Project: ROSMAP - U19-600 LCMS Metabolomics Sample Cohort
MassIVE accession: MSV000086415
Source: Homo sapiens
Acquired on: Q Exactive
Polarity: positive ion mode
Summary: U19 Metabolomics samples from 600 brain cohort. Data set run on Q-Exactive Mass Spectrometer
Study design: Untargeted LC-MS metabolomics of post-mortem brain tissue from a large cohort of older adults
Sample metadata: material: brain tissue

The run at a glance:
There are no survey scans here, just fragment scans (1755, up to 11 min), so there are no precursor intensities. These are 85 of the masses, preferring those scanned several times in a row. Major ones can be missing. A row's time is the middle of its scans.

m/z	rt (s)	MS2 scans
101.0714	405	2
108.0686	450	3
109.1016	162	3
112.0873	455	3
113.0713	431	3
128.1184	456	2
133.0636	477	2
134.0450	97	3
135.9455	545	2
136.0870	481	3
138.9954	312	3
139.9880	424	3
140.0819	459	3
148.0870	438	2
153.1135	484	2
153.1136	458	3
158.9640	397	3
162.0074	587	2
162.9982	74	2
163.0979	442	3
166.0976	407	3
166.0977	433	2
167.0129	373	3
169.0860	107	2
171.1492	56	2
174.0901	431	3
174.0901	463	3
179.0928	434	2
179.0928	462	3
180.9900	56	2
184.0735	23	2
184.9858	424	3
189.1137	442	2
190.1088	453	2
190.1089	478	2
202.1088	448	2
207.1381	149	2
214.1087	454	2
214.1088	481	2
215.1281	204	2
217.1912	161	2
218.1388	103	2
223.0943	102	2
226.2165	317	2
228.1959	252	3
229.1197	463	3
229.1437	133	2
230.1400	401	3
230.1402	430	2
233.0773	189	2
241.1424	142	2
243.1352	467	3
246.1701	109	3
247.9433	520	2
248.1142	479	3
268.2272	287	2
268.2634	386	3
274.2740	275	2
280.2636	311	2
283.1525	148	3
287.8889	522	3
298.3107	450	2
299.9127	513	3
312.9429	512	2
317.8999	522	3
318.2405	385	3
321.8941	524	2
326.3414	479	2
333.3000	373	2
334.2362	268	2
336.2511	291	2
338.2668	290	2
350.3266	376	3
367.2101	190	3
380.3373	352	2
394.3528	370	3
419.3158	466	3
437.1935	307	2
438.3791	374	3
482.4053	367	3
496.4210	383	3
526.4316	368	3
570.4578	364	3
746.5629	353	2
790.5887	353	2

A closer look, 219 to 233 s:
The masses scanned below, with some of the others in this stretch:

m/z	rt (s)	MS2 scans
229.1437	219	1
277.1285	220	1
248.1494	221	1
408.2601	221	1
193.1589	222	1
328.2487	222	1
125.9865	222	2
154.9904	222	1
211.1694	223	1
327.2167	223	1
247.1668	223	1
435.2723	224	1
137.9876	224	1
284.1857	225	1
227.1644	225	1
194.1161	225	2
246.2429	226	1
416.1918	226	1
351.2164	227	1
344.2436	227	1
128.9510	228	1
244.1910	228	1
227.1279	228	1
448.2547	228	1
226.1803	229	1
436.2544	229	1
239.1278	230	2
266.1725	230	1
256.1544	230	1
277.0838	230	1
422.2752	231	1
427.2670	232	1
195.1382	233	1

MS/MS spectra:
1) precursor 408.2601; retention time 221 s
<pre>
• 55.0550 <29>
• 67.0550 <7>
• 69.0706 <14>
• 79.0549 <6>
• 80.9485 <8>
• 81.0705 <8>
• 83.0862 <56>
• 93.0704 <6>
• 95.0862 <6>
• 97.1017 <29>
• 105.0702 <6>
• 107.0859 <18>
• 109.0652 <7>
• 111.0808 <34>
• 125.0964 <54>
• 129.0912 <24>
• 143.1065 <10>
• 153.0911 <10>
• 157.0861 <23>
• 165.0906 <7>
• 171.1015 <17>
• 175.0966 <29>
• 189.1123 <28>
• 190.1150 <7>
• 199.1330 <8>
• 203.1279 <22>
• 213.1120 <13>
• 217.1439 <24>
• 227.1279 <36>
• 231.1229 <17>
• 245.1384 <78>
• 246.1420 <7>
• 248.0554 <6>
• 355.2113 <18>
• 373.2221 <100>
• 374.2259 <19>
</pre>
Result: C19H38NO8+; most likely C19H34O8 as [M+NH4]+. No structure assigned. (p = 0.98).
Assigned peaks: 55.0550: C4H7+; 67.0550: C5H7+; 69.0706: C5H9+; 79.0549: C6H7+; 81.0705: C6H9+; 83.0862: C6H11+; 93.0704: C7H9+; 95.0862: C7H11+; 97.1017: C7H13+; 105.0702: C8H9+; 107.0859: C8H11+; 109.0652: C7H9O+; 111.0808: C7H11O+; 125.0964: C8H13O+; 129.0912: C7H13O2+; 143.1065: C8H15O2+; 153.0911: C9H13O2+; 157.0861: C8H13O3+; 165.0906: C10H13O2+; 171.1015: C9H15O3+; 175.0966: C8H15O4+; 189.1123: C9H17O4+; 199.1330: C11H19O3+; 203.1279: C10H19O4+; 213.1120: C11H17O4+; 217.1439: C11H21O4+; 231.1229: C11H19O5+; 245.1384: C12H21O5+

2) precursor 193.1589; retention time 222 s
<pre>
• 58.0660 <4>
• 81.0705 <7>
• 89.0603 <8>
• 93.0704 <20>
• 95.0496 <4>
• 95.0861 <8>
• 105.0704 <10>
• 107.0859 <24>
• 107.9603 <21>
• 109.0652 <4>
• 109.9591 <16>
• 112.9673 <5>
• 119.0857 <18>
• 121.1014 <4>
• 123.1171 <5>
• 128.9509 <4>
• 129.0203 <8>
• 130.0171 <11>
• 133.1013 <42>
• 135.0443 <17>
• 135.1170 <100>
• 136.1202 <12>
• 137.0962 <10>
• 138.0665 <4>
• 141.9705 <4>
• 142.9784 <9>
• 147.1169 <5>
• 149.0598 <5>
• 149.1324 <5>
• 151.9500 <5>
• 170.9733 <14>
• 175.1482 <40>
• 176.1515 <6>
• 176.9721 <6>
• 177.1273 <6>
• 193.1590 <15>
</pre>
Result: C13H21O+; most likely C13H20O as [M+H]+. No structure assigned. (p = 0.76).
Ranked candidates for C13H20O [M+H]+: Ionone, CC(=O)C=CC1C(C)=CCCC1(C)C: 9%; 1-(3-methyl-6-prop-1-en-2-ylcyclohex-2-en-1-yl)propan-2-one, C=C(C)C1CCC(C)=CC1CC(C)=O: 5%; pseudoionone, CC(=O)C=CC=C(C)CCC=C(C)C: 4%; other: 82%
Assigned peaks: 81.0705: C6H9+; 93.0704: C7H9+; 95.0496: C6H7O+; 95.0861: C7H11+; 105.0704: C8H9+; 107.0859: C8H11+; 109.0652: C7H9O+; 119.0857: C9H11+; 123.1171: C9H15+; 133.1013: C10H13+; 135.1170: C10H15+; 137.0962: C9H13O+; 147.1169: C11H15+; 149.1324: C11H17+; 175.1482: C13H19+; 177.1273: C12H17O+; 193.1590: precursor

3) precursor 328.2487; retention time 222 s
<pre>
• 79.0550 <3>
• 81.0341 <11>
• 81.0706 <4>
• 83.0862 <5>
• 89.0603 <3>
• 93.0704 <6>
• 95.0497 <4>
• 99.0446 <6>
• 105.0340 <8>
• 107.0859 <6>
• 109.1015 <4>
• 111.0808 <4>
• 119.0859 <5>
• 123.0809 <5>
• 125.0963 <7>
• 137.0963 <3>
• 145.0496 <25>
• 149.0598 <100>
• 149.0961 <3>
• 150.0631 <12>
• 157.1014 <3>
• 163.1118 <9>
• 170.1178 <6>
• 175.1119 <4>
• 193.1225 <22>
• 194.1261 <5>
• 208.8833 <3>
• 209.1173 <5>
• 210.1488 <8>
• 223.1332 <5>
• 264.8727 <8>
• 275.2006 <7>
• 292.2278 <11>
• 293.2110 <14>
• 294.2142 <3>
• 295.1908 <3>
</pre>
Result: Best ion formula, uncertain: C18H34NO4+. (p = 0.78).
Assigned peaks: 81.0341: C5H5O+; 81.0706: C6H9+; 83.0862: C6H11+; 93.0704: C7H9+; 99.0446: C5H7O2+; 105.0340: C7H5O+; 107.0859: C8H11+; 109.1015: C8H13+; 119.0859: C9H11+; 123.0809: C8H11O+; 125.0963: C8H13O+; 145.0496: C6H9O4+; 149.0598: C9H9O2+; 163.1118: C11H15O+; 170.1178: C9H16NO2+; 210.1488: C12H20NO2+; 275.2006: C18H27O2+; 292.2278: C18H30NO2+

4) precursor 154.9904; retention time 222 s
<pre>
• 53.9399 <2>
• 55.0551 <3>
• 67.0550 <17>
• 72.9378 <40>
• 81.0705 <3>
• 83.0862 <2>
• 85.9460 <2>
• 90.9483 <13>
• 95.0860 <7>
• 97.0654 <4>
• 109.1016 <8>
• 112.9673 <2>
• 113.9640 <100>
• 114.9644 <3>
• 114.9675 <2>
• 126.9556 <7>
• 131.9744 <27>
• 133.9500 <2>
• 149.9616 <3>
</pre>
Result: Likely iron adduct ion: FeC4H7N2O+. (p = 0.95)

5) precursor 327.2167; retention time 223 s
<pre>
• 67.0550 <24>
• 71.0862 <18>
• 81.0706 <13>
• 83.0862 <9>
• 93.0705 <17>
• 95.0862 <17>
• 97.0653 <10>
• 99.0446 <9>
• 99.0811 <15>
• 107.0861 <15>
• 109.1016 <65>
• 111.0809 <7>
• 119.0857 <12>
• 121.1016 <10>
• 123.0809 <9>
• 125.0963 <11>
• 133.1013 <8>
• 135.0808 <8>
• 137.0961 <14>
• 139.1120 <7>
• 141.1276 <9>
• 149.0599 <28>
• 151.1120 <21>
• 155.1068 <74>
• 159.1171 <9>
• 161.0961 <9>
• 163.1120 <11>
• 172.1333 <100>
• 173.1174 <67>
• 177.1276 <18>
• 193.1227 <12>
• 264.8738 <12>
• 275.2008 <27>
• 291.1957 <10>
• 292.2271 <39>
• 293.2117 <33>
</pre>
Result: Best ion formula, uncertain: C18H31O5+. A better scan would help confirm this. (p = 0.76).
Assigned peaks: 67.0550: C5H7+; 71.0862: C5H11+; 81.0706: C6H9+; 83.0862: C6H11+; 93.0705: C7H9+; 95.0862: C7H11+; 97.0653: C6H9O+; 99.0446: C5H7O2+; 99.0811: C6H11O+; 107.0861: C8H11+; 109.1016: C8H13+; 111.0809: C7H11O+; 119.0857: C9H11+; 121.1016: C9H13+; 123.0809: C8H11O+; 125.0963: C8H13O+; 133.1013: C10H13+; 135.0808: C9H11O+; 137.0961: C9H13O+; 139.1120: C9H15O+; 141.1276: C9H17O+; 149.0599: C9H9O2+; 151.1120: C10H15O+; 155.1068: C9H15O2+; 159.1171: C12H15+; 161.0961: C11H13O+; 163.1120: C11H15O+; 173.1174: C9H17O3+; 177.1276: C12H17O+; 193.1227: C12H17O2+; 291.1957: C18H27O3+

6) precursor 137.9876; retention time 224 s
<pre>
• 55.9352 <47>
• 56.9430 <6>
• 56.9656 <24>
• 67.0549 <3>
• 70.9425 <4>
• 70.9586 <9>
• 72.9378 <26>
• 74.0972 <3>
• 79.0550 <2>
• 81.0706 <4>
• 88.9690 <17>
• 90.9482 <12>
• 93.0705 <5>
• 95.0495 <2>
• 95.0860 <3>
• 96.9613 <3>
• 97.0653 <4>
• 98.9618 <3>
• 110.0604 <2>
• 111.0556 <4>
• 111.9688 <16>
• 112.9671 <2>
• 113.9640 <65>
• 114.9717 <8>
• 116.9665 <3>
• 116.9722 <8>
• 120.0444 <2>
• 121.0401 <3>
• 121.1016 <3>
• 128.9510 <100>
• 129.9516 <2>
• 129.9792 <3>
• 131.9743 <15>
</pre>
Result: Reads as inorganic or metal-containing ion. (p = 0.80)

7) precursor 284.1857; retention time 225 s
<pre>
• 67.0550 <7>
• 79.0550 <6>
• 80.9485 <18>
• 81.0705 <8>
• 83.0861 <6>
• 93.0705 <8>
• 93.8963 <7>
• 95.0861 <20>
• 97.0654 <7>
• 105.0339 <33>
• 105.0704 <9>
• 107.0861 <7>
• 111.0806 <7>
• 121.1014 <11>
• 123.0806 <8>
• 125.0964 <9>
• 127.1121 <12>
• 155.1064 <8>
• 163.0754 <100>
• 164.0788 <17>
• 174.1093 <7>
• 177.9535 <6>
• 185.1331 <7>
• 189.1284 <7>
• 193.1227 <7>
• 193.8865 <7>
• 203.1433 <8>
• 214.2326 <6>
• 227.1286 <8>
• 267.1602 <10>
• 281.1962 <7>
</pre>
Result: Best ion formula, uncertain: C15H26NO4+. Much of the strong signal is not assigned to this ion.

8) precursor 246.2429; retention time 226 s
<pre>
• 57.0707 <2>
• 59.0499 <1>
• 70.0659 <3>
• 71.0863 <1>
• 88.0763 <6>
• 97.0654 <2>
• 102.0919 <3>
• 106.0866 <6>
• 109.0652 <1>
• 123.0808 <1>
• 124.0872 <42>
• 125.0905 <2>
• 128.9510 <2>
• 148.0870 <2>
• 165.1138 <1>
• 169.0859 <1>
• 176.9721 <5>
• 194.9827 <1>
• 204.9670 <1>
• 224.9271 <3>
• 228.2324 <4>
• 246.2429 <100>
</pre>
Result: Best ion formula, uncertain: C14H32NO2+.

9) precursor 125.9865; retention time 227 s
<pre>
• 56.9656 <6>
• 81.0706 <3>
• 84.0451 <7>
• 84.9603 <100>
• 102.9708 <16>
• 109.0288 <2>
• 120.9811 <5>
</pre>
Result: Likely calcium adduct ion: CaC3H4NO2+. (p = 0.65)

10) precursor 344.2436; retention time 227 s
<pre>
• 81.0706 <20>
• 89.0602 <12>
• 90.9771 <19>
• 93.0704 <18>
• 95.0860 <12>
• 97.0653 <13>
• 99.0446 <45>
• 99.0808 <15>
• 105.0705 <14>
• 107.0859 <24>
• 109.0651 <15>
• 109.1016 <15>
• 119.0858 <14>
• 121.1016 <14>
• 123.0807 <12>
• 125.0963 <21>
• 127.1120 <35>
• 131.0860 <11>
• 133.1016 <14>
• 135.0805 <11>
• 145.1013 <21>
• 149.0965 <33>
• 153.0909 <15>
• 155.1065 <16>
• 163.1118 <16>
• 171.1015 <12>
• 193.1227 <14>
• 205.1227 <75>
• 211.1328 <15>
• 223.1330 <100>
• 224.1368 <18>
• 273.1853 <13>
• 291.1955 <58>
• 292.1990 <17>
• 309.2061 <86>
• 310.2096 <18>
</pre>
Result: C18H34NO5+; most likely C18H30O5 as [M+NH4]+. No structure assigned. (p = 0.87).
Assigned peaks: 81.0706: C6H9+; 93.0704: C7H9+; 95.0860: C7H11+; 97.0653: C6H9O+; 99.0446: C5H7O2+; 99.0808: C6H11O+; 105.0705: C8H9+; 107.0859: C8H11+; 109.0651: C7H9O+; 109.1016: C8H13+; 119.0858: C9H11+; 121.1016: C9H13+; 123.0807: C8H11O+; 125.0963: C8H13O+; 127.1120: C8H15O+; 131.0860: C10H11+; 133.1016: C10H13+; 135.0805: C9H11O+; 145.1013: C11H13+; 149.0965: C10H13O+; 153.0909: C9H13O2+; 155.1065: C9H15O2+; 163.1118: C11H15O+; 171.1015: C9H15O3+; 211.1328: C12H19O3+; 273.1853: C18H25O2+; 291.1955: C18H27O3+; 309.2061: C18H29O4+

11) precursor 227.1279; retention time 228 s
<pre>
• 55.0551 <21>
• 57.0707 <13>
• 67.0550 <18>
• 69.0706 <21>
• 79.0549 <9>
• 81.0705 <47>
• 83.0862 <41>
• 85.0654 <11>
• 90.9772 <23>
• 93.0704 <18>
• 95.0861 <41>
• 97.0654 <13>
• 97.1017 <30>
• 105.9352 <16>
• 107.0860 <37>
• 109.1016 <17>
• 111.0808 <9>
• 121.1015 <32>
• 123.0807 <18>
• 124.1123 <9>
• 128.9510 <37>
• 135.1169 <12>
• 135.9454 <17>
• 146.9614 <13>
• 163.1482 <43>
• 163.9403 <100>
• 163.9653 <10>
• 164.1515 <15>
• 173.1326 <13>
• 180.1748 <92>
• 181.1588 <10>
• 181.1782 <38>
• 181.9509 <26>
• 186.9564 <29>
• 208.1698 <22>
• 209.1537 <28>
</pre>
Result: C12H19O4+; most likely C12H18O4 as [M+H]+. No structure assigned.

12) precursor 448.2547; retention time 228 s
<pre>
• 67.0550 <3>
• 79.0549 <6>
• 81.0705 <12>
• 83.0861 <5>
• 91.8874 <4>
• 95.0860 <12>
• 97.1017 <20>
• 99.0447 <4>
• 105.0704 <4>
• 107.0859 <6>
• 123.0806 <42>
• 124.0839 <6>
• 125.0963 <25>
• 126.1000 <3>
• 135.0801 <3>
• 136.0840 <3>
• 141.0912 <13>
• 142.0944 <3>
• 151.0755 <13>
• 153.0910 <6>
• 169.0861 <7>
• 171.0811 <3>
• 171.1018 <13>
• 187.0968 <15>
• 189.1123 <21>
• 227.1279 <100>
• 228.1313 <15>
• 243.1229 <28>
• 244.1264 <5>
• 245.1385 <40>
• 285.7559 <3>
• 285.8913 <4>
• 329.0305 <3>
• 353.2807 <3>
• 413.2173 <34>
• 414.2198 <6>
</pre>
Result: Best ion formula, uncertain: C21H38NO9+.
Assigned peaks: 79.0549: C6H7+; 81.0705: C6H9+; 83.0861: C6H11+; 95.0860: C7H11+; 97.1017: C7H13+; 105.0704: C8H9+; 107.0859: C8H11+; 123.0806: C8H11O+; 125.0963: C8H13O+; 141.0912: C8H13O2+; 151.0755: C9H11O2+; 153.0910: C9H13O2+; 169.0861: C9H13O3+; 171.1018: C9H15O3+; 187.0968: C9H15O4+; 189.1123: C9H17O4+; 227.1279: C12H19O4+; 243.1229: C12H19O5+; 245.1385: C12H21O5+; 413.2173: C21H33O8+

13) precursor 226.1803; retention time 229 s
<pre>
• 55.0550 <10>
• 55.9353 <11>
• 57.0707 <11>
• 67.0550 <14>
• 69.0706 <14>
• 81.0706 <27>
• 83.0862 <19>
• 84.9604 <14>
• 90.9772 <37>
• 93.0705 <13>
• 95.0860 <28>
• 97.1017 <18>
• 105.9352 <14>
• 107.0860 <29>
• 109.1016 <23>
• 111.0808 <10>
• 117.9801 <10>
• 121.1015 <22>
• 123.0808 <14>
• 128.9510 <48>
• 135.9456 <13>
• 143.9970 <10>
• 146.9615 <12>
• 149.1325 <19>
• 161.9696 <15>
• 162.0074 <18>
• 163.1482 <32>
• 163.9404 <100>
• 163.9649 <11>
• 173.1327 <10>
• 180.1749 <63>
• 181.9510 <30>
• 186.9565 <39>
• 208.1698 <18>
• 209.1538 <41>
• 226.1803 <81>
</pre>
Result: The ion is C13H24NO2+. A better scan would help confirm this. (p = 0.96).
Assigned peaks: 55.0550: C4H7+; 57.0707: C4H9+; 67.0550: C5H7+; 69.0706: C5H9+; 81.0706: C6H9+; 83.0862: C6H11+; 93.0705: C7H9+; 95.0860: C7H11+; 97.1017: C7H13+; 107.0860: C8H11+; 109.1016: C8H13+; 111.0808: C7H11O+; 121.1015: C9H13+; 123.0808: C8H11O+; 149.1325: C11H17+; 163.1482: C12H19+; 173.1327: C13H17+; 180.1749: C12H22N+; 208.1698: C13H22NO+; 209.1538: C13H21O2+; 226.1803: precursor

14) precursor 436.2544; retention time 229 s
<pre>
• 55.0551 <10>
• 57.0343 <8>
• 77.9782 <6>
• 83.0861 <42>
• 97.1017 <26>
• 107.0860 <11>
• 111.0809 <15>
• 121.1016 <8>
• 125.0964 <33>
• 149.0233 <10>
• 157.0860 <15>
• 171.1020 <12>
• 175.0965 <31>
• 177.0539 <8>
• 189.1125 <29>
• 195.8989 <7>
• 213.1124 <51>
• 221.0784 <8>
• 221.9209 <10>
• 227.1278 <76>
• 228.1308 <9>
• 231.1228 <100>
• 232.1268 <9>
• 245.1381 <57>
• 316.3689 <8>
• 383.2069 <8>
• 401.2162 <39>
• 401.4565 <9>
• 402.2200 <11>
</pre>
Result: Best ion formula, uncertain: C20H38NO9+.
Assigned peaks: 55.0551: C4H7+; 57.0343: C3H5O+; 83.0861: C6H11+; 97.1017: C7H13+; 107.0860: C8H11+; 111.0809: C7H11O+; 121.1016: C9H13+; 125.0964: C8H13O+; 149.0233: C8H5O3+; 157.0860: C8H13O3+; 171.1020: C9H15O3+; 175.0965: C8H15O4+; 189.1125: C9H17O4+; 213.1124: C11H17O4+; 227.1278: C12H19O4+; 231.1228: C11H19O5+; 383.2069: C20H31O7+

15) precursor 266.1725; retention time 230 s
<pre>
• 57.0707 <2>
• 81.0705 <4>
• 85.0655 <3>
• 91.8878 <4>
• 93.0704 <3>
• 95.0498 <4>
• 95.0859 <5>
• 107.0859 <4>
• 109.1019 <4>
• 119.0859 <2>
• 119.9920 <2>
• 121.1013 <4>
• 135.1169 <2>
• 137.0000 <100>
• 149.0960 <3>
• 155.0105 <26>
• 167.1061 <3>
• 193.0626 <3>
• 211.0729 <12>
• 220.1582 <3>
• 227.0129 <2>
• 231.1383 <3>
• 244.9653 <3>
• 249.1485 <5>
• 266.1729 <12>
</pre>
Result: The ion is C13H25NNaO3+. This ion alone may not settle the call.

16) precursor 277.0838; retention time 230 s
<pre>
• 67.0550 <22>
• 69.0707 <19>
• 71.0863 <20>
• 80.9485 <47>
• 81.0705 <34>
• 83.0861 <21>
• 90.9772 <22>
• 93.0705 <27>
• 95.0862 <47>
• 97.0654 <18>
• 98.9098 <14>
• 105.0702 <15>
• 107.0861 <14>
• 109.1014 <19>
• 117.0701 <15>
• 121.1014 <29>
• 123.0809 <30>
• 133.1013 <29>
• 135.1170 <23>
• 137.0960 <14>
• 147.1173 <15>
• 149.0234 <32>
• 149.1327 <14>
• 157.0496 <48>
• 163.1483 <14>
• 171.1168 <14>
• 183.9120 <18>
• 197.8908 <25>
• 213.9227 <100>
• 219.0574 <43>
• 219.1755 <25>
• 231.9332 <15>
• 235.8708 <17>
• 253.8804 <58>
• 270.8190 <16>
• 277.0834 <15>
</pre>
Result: Small ions: 149.0234 C8H5O3+, 135.1170 C10H15+, 133.1013 C10H13+, 123.0809 C8H11O+, 121.1014 C9H13+, 117.0701 C9H9+, 109.1014 C8H13+, 107.0861 C8H11+, 105.0702 C8H9+, 97.0654 C6H9O+, 95.0862 C7H11+, 93.0705 C7H9+, 83.0861 C6H11+, 81.0705 C6H9+. No formula scored well. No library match.

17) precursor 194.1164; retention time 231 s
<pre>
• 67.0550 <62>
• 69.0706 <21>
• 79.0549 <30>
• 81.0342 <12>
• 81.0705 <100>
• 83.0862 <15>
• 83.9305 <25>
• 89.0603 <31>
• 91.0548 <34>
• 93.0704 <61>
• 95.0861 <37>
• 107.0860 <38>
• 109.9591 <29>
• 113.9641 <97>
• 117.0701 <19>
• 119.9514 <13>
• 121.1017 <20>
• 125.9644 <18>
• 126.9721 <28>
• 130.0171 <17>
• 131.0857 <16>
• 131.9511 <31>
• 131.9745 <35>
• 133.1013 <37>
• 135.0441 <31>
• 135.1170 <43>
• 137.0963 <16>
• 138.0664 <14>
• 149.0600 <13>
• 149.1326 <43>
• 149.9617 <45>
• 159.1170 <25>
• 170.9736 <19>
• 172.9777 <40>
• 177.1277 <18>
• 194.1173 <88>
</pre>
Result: Precursor loses C2H7N to 149.0600, C3H9N to 135.0441. Small ions: 138.0664 C6H8N3O+, 137.0963 C9H13O+, 135.1170 C10H15+, 133.1013 C10H13+, 131.0857 C10H11+, 121.1017 C9H13+, 117.0701 C9H9+, 107.0860 C8H11+, 95.0861 C7H11+, 93.0704 C7H9+, 91.0548 C7H7+, 89.0603 C4H9O2+, 83.0862 C6H11+, 81.0705 C6H9+, 81.0342 C5H5O+, 79.0549 C6H7+, 69.0706 C5H9+. No formula scored well. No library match.

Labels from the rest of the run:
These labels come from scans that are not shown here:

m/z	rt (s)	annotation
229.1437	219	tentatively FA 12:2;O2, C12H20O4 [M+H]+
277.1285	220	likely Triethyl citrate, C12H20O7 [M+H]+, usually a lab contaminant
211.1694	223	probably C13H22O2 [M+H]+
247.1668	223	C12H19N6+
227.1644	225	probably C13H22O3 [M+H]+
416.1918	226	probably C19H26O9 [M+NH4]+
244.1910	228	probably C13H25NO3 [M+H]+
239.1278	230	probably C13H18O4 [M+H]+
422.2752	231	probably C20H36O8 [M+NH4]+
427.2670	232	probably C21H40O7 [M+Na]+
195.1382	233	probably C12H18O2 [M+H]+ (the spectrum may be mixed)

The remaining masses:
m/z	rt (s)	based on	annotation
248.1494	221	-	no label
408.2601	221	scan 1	probably C19H34O8 [M+NH4]+
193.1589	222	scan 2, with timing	probably [M+H-H2O]+ of the molecule that gives 211.1694 (C13H22O2)
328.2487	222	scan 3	tentatively C18H34NO4+
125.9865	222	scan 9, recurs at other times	probably a calcium adduct ion (perhaps background, or a peak's tail)
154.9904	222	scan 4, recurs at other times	probably an iron adduct ion (perhaps background, or a peak's tail)
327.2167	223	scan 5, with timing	probably [M+H]+ of the molecule that gives 344.2436 (C18H30O5)
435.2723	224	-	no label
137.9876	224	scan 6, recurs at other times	probably an inorganic or metal-containing ion (perhaps background, or a peak's tail)
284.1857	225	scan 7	tentatively C15H26NO4+ (the spectrum may be mixed)
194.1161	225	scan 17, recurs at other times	no label (perhaps background, or a peak's tail)
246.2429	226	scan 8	tentatively C14H32NO2+
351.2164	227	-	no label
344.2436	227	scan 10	probably C18H30O5 [M+NH4]+
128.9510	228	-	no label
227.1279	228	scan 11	probably C12H18O4 [M+H]+
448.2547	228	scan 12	tentatively C21H38NO9+
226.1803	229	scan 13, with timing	probably [M+H-H2O]+ of the molecule that gives 244.1910 (C13H25NO3)
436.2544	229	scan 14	tentatively C20H38NO9+
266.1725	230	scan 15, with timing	probably [M+Na]+ of the molecule that gives 244.1910 (C13H25NO3)
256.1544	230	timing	probably [M+NH4]+ of the molecule that gives 239.1278 (C13H18O4)
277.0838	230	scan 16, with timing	probably [M+K]+ of the molecule that gives 239.1278 (C13H18O4)

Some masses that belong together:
- At 223 s, 2 masses probably come from one molecule, C13H22O2: 211.1694 [M+H]+ and 193.1589 [M+H-H2O]+.
- At 227 s, 2 masses probably come from one molecule, C18H30O5: 344.2436 [M+NH4]+ and 327.2167 [M+H]+.
- At 228 s, 3 masses probably come from one molecule, C13H25NO3: 244.1910 [M+H]+, 266.1725 [M+Na]+ and 226.1803 [M+H-H2O]+.
- At 230 s, 3 masses probably come from one molecule, C13H18O4: 239.1278 [M+H]+, 256.1544 [M+NH4]+ and 277.0838 [M+K]+.